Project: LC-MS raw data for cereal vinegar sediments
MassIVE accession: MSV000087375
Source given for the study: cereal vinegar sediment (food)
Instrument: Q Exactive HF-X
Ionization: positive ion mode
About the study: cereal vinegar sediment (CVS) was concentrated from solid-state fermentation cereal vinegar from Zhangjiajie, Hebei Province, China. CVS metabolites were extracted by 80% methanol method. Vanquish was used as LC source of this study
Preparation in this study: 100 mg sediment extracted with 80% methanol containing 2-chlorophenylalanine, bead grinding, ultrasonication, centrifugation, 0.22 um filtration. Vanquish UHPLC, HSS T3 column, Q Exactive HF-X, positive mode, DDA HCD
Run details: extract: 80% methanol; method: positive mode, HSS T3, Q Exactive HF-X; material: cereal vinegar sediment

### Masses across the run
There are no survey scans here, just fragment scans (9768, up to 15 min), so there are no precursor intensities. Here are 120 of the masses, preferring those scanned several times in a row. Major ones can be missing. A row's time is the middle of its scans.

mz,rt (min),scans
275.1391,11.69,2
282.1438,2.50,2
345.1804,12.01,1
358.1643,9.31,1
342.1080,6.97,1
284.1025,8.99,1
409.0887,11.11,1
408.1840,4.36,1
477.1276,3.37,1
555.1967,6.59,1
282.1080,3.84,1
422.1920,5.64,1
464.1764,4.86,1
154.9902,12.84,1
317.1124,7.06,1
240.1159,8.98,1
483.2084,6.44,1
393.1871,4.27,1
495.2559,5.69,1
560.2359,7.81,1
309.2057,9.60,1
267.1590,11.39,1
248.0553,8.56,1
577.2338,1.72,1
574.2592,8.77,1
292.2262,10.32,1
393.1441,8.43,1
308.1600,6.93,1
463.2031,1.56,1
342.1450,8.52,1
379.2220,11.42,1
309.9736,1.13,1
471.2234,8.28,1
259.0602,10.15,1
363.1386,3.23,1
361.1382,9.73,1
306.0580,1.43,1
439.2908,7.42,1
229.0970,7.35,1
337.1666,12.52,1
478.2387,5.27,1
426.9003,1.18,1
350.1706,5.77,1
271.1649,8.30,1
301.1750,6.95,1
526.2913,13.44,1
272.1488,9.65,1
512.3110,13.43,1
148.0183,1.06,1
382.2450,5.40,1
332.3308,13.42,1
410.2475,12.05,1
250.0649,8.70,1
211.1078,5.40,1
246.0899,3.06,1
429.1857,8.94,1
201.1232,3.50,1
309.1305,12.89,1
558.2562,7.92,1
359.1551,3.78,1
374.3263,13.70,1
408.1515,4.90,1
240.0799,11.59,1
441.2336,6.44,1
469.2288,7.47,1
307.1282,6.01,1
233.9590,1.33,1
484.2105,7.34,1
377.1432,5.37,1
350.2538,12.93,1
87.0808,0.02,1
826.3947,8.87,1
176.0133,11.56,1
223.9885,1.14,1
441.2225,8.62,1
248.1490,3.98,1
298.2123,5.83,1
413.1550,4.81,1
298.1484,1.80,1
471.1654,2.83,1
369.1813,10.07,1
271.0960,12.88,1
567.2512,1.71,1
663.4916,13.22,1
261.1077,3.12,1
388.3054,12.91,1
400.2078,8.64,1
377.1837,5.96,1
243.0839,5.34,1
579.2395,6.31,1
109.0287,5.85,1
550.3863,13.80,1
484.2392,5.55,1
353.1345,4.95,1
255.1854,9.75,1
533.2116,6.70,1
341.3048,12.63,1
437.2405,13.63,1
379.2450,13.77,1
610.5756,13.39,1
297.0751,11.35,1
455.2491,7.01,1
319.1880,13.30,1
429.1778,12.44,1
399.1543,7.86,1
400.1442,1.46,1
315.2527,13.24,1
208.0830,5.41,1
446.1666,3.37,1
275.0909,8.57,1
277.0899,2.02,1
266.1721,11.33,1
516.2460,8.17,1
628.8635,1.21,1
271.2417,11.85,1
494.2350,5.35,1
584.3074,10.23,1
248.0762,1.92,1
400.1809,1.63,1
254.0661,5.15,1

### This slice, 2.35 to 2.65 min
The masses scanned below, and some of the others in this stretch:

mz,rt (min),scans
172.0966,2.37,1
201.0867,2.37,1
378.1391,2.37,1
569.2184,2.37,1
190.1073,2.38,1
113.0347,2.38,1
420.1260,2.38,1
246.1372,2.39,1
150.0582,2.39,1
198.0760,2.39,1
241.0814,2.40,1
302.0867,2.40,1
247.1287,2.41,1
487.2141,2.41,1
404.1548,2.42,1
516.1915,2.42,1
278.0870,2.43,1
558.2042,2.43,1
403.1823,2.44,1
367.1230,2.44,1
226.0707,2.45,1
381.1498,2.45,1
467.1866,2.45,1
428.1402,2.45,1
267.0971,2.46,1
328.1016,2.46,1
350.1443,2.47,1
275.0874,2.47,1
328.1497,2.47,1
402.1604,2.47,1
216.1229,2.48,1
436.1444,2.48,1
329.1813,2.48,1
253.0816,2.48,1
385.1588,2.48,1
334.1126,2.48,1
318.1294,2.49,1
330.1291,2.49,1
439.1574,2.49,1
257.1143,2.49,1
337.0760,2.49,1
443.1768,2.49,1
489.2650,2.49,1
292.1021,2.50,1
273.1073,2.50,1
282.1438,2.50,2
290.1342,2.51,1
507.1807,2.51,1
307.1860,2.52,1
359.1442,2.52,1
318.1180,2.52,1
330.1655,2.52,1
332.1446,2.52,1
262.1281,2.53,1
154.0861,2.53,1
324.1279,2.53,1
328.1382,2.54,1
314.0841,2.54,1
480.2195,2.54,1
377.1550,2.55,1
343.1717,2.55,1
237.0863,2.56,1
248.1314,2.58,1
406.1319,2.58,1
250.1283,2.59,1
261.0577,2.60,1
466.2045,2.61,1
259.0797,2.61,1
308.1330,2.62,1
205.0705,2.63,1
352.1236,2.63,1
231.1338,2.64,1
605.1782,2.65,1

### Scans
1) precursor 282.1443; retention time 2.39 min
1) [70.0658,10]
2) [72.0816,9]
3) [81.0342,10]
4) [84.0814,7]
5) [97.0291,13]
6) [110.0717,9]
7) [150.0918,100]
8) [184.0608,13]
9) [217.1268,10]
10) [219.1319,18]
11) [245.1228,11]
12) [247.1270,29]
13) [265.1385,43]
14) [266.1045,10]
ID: Tentative composition C13H20N3O4+. This ion alone may not settle the call.

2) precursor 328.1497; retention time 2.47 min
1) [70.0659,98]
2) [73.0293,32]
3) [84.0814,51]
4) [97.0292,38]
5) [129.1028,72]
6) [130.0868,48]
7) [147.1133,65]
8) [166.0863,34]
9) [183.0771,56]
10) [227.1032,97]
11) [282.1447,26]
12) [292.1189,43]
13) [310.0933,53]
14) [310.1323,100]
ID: Losses from the precursor: CH2O2 to 282.1447. By mass alone: 147.1133 C6H15N2O2+, 130.0868 C6H12NO2+, 129.1028 C6H13N2O+, 84.0814 C5H10N+, 70.0659 C4H8N+. Possible markers: 84.0814 (lysine or pipecolate immonium), 70.0659 (proline immonium).

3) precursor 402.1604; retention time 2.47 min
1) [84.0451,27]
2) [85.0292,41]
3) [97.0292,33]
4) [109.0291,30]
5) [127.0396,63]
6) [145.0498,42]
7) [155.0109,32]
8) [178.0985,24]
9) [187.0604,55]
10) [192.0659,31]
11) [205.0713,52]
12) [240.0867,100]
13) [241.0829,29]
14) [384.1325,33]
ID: Fragment formulas: 240.0867 C11H14NO5+, 205.0713 C8H13O6+, 187.0604 C8H11O5+, 145.0498 C6H9O4+, 127.0396 C6H7O3+, 85.0292 C4H5O2+. Composition C14H28NO12+; not identified further.

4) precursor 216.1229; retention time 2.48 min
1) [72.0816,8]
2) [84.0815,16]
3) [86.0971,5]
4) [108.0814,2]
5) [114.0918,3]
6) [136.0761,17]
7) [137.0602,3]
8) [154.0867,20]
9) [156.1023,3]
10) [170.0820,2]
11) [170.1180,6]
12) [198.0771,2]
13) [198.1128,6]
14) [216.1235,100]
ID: Fragment formulas: 198.1128 C10H16NO3+, 170.1180 C9H16NO2+, 154.0867 C8H12NO2+, 136.0761 C8H10NO+, 84.0815 C5H10N+, 72.0816 C4H10N+. Composition C10H18NO4+; not identified further.

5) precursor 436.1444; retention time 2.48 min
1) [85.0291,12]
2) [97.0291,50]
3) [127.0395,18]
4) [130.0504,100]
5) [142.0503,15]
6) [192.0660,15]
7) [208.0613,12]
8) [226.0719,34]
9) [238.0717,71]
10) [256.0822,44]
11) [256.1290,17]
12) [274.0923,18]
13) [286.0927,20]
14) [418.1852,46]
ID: Assigned ions: 238.0717 C11H12NO5+, 130.0504 C5H8NO3+, 97.0291 C5H5O2+. Composition C17H26NO12+; not identified further.

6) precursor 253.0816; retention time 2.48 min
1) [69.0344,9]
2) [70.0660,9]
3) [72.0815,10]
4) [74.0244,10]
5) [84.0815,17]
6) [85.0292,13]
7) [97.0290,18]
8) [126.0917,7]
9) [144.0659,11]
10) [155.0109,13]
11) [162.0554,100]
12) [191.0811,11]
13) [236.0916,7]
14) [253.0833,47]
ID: Fragment formulas: 162.0554 C9H8NO2+, 97.0290 C5H5O2+, 84.0815 C5H10N+. Composition C11H13N2O5+; not identified further.

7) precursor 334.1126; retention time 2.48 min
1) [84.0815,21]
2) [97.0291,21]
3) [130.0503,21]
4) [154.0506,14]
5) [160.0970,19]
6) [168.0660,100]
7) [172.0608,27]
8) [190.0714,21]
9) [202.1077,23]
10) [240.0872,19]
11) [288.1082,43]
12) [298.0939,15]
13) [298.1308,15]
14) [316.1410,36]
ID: Assigned product ions: 288.1082 C12H18NO7+, 168.0660 C8H10NO3+. Composition C13H20NO9+; not identified further.

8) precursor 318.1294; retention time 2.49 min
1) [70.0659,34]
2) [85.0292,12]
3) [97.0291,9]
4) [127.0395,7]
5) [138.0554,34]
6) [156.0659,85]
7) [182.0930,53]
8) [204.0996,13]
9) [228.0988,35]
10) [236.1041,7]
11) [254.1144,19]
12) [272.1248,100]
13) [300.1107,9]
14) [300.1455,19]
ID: Assigned product ions: 272.1248 C11H18N3O5+, 182.0930 C8H12N3O2+, 156.0659 C7H10NO3+. Tentative composition C12H20N3O7+.

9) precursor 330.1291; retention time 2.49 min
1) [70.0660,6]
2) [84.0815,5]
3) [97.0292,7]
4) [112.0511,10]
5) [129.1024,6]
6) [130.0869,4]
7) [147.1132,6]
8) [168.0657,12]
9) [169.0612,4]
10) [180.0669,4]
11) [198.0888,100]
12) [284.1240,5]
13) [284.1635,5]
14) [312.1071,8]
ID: Peaks explained: 198.0888 C8H12N3O3+, 168.0657 C8H10NO3+, 112.0511 C4H6N3O+. Tentative composition C13H20N3O7+.

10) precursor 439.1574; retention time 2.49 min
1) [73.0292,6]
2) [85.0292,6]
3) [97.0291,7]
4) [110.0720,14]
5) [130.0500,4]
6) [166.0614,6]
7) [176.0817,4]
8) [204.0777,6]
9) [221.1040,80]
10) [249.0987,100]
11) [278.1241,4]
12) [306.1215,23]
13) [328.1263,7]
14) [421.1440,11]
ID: By mass alone: 166.0614 C7H8N3O2+, 110.0720 C5H8N3+, 97.0291 C5H5O2+, 85.0292 C4H5O2+, 73.0292 C3H5O2+. Ranked ion formulas (unconfirmed): C17H23N6O8+, score 0.22.

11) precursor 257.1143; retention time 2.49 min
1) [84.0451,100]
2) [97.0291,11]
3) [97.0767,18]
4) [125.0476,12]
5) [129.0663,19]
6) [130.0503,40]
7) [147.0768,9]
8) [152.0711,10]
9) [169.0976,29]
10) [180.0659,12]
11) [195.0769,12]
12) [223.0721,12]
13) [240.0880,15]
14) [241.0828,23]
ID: Losses from the precursor: NH3 to 240.0880. By mass alone: 169.0976 C8H13N2O2+, 130.0503 C5H8NO3+, 129.0663 C5H9N2O2+, 97.0767 C5H9N2+, 84.0451 C4H6NO+. Possible markers: 84.0451 (glutamate or glutamine fragment).

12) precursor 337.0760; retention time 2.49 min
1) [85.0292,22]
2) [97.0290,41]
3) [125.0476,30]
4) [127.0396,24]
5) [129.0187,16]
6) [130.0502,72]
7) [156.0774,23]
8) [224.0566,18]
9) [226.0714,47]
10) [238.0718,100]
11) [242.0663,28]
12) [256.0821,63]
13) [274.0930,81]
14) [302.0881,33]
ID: By mass alone: 156.0774 C6H10N3O2+, 130.0502 C5H8NO3+, 127.0396 C6H7O3+, 97.0290 C5H5O2+, 85.0292 C4H5O2+.

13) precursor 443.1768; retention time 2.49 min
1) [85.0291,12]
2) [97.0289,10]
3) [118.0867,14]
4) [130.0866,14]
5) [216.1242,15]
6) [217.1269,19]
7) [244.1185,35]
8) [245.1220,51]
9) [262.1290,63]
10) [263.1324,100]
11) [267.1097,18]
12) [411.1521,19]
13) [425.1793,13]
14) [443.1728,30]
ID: Losses from the precursor: CH4O to 411.1521. By mass alone: 130.0866 C6H12NO2+, 118.0867 C5H12NO2+, 97.0289 C5H5O2+, 85.0291 C4H5O2+.

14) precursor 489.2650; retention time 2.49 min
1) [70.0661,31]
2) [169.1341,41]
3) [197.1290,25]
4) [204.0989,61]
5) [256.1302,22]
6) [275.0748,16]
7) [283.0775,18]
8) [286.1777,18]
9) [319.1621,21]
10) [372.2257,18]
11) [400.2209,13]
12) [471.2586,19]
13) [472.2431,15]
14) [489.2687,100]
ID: By mass alone: 169.1341 C9H17N2O+.

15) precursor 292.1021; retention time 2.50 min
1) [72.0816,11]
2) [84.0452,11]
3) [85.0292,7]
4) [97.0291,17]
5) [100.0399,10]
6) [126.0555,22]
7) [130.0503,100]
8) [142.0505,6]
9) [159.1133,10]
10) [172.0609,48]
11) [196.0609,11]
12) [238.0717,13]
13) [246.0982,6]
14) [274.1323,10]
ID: Fragment formulas: 172.0609 C7H10NO4+, 130.0503 C5H8NO3+, 126.0555 C6H8NO2+, 97.0291 C5H5O2+. Composition C11H18NO8+; not identified further.

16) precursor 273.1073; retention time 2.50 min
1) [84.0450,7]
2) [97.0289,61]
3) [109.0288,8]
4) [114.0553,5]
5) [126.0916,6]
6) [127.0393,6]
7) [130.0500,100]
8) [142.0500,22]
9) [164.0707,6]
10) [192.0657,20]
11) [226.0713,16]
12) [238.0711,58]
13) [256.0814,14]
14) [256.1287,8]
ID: Assigned ions: 130.0500 C5H8NO3+, 97.0289 C5H5O2+. Composition C11H17N2O6+; not identified further. Likely class: Carboxylic acids and derivatives.

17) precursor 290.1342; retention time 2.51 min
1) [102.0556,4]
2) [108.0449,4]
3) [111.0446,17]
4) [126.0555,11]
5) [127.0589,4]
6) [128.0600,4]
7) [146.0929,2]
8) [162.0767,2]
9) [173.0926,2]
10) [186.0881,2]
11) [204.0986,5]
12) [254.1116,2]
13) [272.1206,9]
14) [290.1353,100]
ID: Composition C11H20N3O6+; not identified further. This ion alone may not settle the call.

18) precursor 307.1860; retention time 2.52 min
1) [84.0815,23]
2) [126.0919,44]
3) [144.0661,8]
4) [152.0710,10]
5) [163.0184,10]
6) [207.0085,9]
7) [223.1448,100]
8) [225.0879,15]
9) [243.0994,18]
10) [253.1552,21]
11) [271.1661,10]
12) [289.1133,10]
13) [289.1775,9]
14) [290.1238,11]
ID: Fragments: 271.1661 C13H23N2O4+, 253.1552 C13H21N2O3+, 223.1448 C12H19N2O2+, 152.0710 C8H10NO2+, 126.0919 C7H12NO+, 84.0815 C5H10N+. Likely formula C13H26N2O6 ([M+H]+, ion C13H27N2O6+).

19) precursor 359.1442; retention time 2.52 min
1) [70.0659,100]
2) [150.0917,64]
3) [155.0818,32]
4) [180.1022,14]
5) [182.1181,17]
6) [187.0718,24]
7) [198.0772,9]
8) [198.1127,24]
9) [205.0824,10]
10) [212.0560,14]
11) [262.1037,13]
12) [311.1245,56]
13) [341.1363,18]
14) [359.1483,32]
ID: Tentative composition C15H23N2O8+. This ion alone may not settle the call.

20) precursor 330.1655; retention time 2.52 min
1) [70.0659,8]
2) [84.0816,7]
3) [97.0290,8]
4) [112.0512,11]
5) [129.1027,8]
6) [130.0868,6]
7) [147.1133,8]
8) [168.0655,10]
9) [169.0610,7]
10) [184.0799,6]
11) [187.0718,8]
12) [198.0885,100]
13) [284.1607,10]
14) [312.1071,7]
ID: Assigned ions: 284.1607 C13H22N3O4+, 198.0885 C8H12N3O3+, 112.0512 C4H6N3O+. Likely formula C14H23N3O6 ([M+H]+, ion C14H24N3O6+).

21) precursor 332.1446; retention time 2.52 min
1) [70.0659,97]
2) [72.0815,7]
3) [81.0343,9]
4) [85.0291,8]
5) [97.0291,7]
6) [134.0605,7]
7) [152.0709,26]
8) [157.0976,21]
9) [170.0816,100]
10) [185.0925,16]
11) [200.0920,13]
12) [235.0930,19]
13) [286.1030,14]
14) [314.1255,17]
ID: Fragments: 170.0816 C8H12NO3+, 152.0709 C8H10NO2+, 70.0659 C4H8N+. [M+H]+ of C13H21N3O7; a weak lead is Pro-Ser-Glu, O=C(O)CCC(NC(=O)C(CO)NC(=O)C1CCCN1)C(=O)O or something close to it.
Candidates for C13H21N3O7 [M+H]+, with the chance of each: Pro-Ser-Glu, O=C(O)CCC(NC(=O)C(CO)NC(=O)C1CCCN1)C(=O)O (0.10) | other (0.90)

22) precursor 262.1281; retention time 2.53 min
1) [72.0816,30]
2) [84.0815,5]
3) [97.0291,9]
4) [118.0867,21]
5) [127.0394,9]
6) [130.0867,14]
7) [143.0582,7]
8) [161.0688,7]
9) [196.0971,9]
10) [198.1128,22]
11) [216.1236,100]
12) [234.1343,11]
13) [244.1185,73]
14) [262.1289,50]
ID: Fragment formulas: 244.1185 C11H18NO5+, 216.1236 C10H18NO4+. Composition C11H20NO6+; not identified further. Likely class: Carboxylic acids and derivatives.

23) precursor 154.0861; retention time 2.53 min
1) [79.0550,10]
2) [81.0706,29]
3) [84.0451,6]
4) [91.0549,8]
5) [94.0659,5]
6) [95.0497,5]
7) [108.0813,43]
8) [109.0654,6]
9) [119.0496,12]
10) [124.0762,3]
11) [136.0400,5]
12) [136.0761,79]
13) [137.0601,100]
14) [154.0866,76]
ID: Assigned product ions: 137.0601 C8H9O2+, 136.0761 C8H10NO+, 108.0813 C7H10N+, 81.0706 C6H9+. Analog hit: Terrein | CCCC1CC(=O)C(=O)C1=O | [M+H]+ | delta -0.9840 | +HN -O. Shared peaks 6, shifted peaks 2. That gives C8H11NO2 ([M+H]+). The scaffold is a hypothesis.

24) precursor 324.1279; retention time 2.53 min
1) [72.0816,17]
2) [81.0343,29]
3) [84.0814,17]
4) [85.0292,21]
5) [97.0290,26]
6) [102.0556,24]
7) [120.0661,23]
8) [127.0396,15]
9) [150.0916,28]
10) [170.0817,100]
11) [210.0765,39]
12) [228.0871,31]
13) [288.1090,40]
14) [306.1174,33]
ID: Fragments: 288.1090 C12H18NO7+, 228.0871 C10H14NO5+, 210.0765 C10H12NO4+, 170.0817 C8H12NO3+, 150.0916 C9H12NO+, 81.0343 C5H5O+. Likely formula C12H21NO9 ([M+H]+, ion C12H22NO9+).

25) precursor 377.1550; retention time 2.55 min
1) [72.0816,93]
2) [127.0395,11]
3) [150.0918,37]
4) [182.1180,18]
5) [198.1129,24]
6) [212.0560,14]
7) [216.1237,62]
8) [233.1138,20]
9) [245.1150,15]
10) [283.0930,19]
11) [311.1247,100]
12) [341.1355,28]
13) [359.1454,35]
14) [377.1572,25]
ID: Fragments: 311.1247 C14H19N2O6+, 72.0816 C4H10N+. Likely formula C15H24N2O9 ([M+H]+, ion C15H25N2O9+). Likely class: Carboxylic acids and derivatives.

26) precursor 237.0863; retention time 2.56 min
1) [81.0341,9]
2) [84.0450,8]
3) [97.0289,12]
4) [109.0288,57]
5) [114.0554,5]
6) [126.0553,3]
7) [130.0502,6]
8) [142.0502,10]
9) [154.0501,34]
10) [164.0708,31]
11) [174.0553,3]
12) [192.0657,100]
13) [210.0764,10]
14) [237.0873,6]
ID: Peaks explained: 192.0657 C10H10NO3+, 109.0288 C6H5O2+. Composition C11H13N2O4+; not identified further.

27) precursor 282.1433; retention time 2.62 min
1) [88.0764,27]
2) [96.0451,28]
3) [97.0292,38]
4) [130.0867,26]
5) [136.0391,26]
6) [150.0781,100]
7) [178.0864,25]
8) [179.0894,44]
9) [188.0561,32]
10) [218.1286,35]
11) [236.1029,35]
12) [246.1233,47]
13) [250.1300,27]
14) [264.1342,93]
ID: Losses from the precursor: H2O to 264.1342, 2 H2O to 246.1233, C2H6O to 236.1029, CH2O2 + H2O to 218.1286. By mass alone: 150.0781 C6H8N5+, 130.0867 C6H12NO2+, 97.0292 C5H5O2+, 96.0451 C5H6NO+, 88.0764 C4H10NO+.

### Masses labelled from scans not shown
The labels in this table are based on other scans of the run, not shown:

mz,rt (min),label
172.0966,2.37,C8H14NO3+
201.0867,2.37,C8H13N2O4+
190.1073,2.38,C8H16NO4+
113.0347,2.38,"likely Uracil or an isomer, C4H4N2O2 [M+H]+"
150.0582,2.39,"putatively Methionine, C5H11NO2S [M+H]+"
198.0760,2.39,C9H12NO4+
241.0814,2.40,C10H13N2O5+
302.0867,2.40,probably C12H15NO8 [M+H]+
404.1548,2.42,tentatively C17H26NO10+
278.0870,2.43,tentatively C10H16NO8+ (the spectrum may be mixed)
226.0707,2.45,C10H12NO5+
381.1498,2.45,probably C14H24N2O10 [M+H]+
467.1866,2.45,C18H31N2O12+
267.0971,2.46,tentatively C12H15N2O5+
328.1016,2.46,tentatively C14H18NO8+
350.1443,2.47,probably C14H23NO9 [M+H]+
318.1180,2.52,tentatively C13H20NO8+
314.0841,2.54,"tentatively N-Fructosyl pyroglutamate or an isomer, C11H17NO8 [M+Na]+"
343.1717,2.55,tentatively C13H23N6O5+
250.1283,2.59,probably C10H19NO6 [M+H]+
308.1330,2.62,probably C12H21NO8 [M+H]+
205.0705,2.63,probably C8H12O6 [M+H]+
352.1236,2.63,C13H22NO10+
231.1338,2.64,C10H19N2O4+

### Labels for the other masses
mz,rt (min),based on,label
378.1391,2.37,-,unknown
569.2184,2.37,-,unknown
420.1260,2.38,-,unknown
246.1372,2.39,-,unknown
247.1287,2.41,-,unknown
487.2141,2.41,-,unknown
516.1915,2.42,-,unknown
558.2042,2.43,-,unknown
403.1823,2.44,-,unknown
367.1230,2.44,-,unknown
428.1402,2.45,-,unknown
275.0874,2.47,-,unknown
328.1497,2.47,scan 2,unknown
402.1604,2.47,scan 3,C14H28NO12+
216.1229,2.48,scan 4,C10H18NO4+
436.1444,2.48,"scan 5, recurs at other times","C17H26NO12+ (perhaps background, or a peak's tail)"
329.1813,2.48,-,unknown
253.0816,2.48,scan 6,C11H13N2O5+
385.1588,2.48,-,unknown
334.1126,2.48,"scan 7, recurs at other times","C13H20NO9+ (perhaps background, or a peak's tail)"
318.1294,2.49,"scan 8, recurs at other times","tentatively C12H20N3O7+ (perhaps background, or a peak's tail)"
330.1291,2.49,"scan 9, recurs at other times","tentatively C13H20N3O7+ (perhaps background, or a peak's tail)"
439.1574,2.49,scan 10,unknown
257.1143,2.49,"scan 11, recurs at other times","unknown (perhaps background, or a peak's tail)"
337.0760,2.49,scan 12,unknown
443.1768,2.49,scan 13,unknown
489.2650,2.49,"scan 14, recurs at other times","unknown (perhaps background, or a peak's tail)"
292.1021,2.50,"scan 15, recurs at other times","C11H18NO8+ (perhaps background, or a peak's tail)"
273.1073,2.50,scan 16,C11H17N2O6+
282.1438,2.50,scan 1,tentatively C13H20N3O4+
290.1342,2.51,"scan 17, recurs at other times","probably C11H20N3O6+ (perhaps background, or a peak's tail)"
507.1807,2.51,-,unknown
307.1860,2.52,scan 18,probably C13H26N2O6 [M+H]+
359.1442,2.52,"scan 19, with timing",probably [M+H-H2O]+ of the molecule that gives 377.1550 (C15H24N2O9)
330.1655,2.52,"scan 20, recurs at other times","probably C14H23N3O6 [M+H]+ (perhaps background, or a peak's tail)"
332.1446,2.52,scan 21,"tentatively Pro-Ser-Glu or an isomer, C13H21N3O7 [M+H]+"
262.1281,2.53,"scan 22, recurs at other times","C11H20NO6+ (perhaps background, or a peak's tail)"
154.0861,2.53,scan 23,probably C8H11NO2 [M+H]+
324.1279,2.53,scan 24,probably C12H21NO9 [M+H]+
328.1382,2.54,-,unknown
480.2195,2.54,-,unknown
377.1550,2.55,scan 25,probably C15H24N2O9 [M+H]+
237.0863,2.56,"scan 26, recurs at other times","C11H13N2O4+ (perhaps background, or a peak's tail)"
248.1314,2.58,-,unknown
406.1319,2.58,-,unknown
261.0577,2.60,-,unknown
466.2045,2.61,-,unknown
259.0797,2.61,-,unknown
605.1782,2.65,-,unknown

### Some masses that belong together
- At 2.55 min, 2 masses probably come from one molecule, C15H24N2O9: 377.1550 [M+H]+ and 359.1442 [M+H-H2O]+.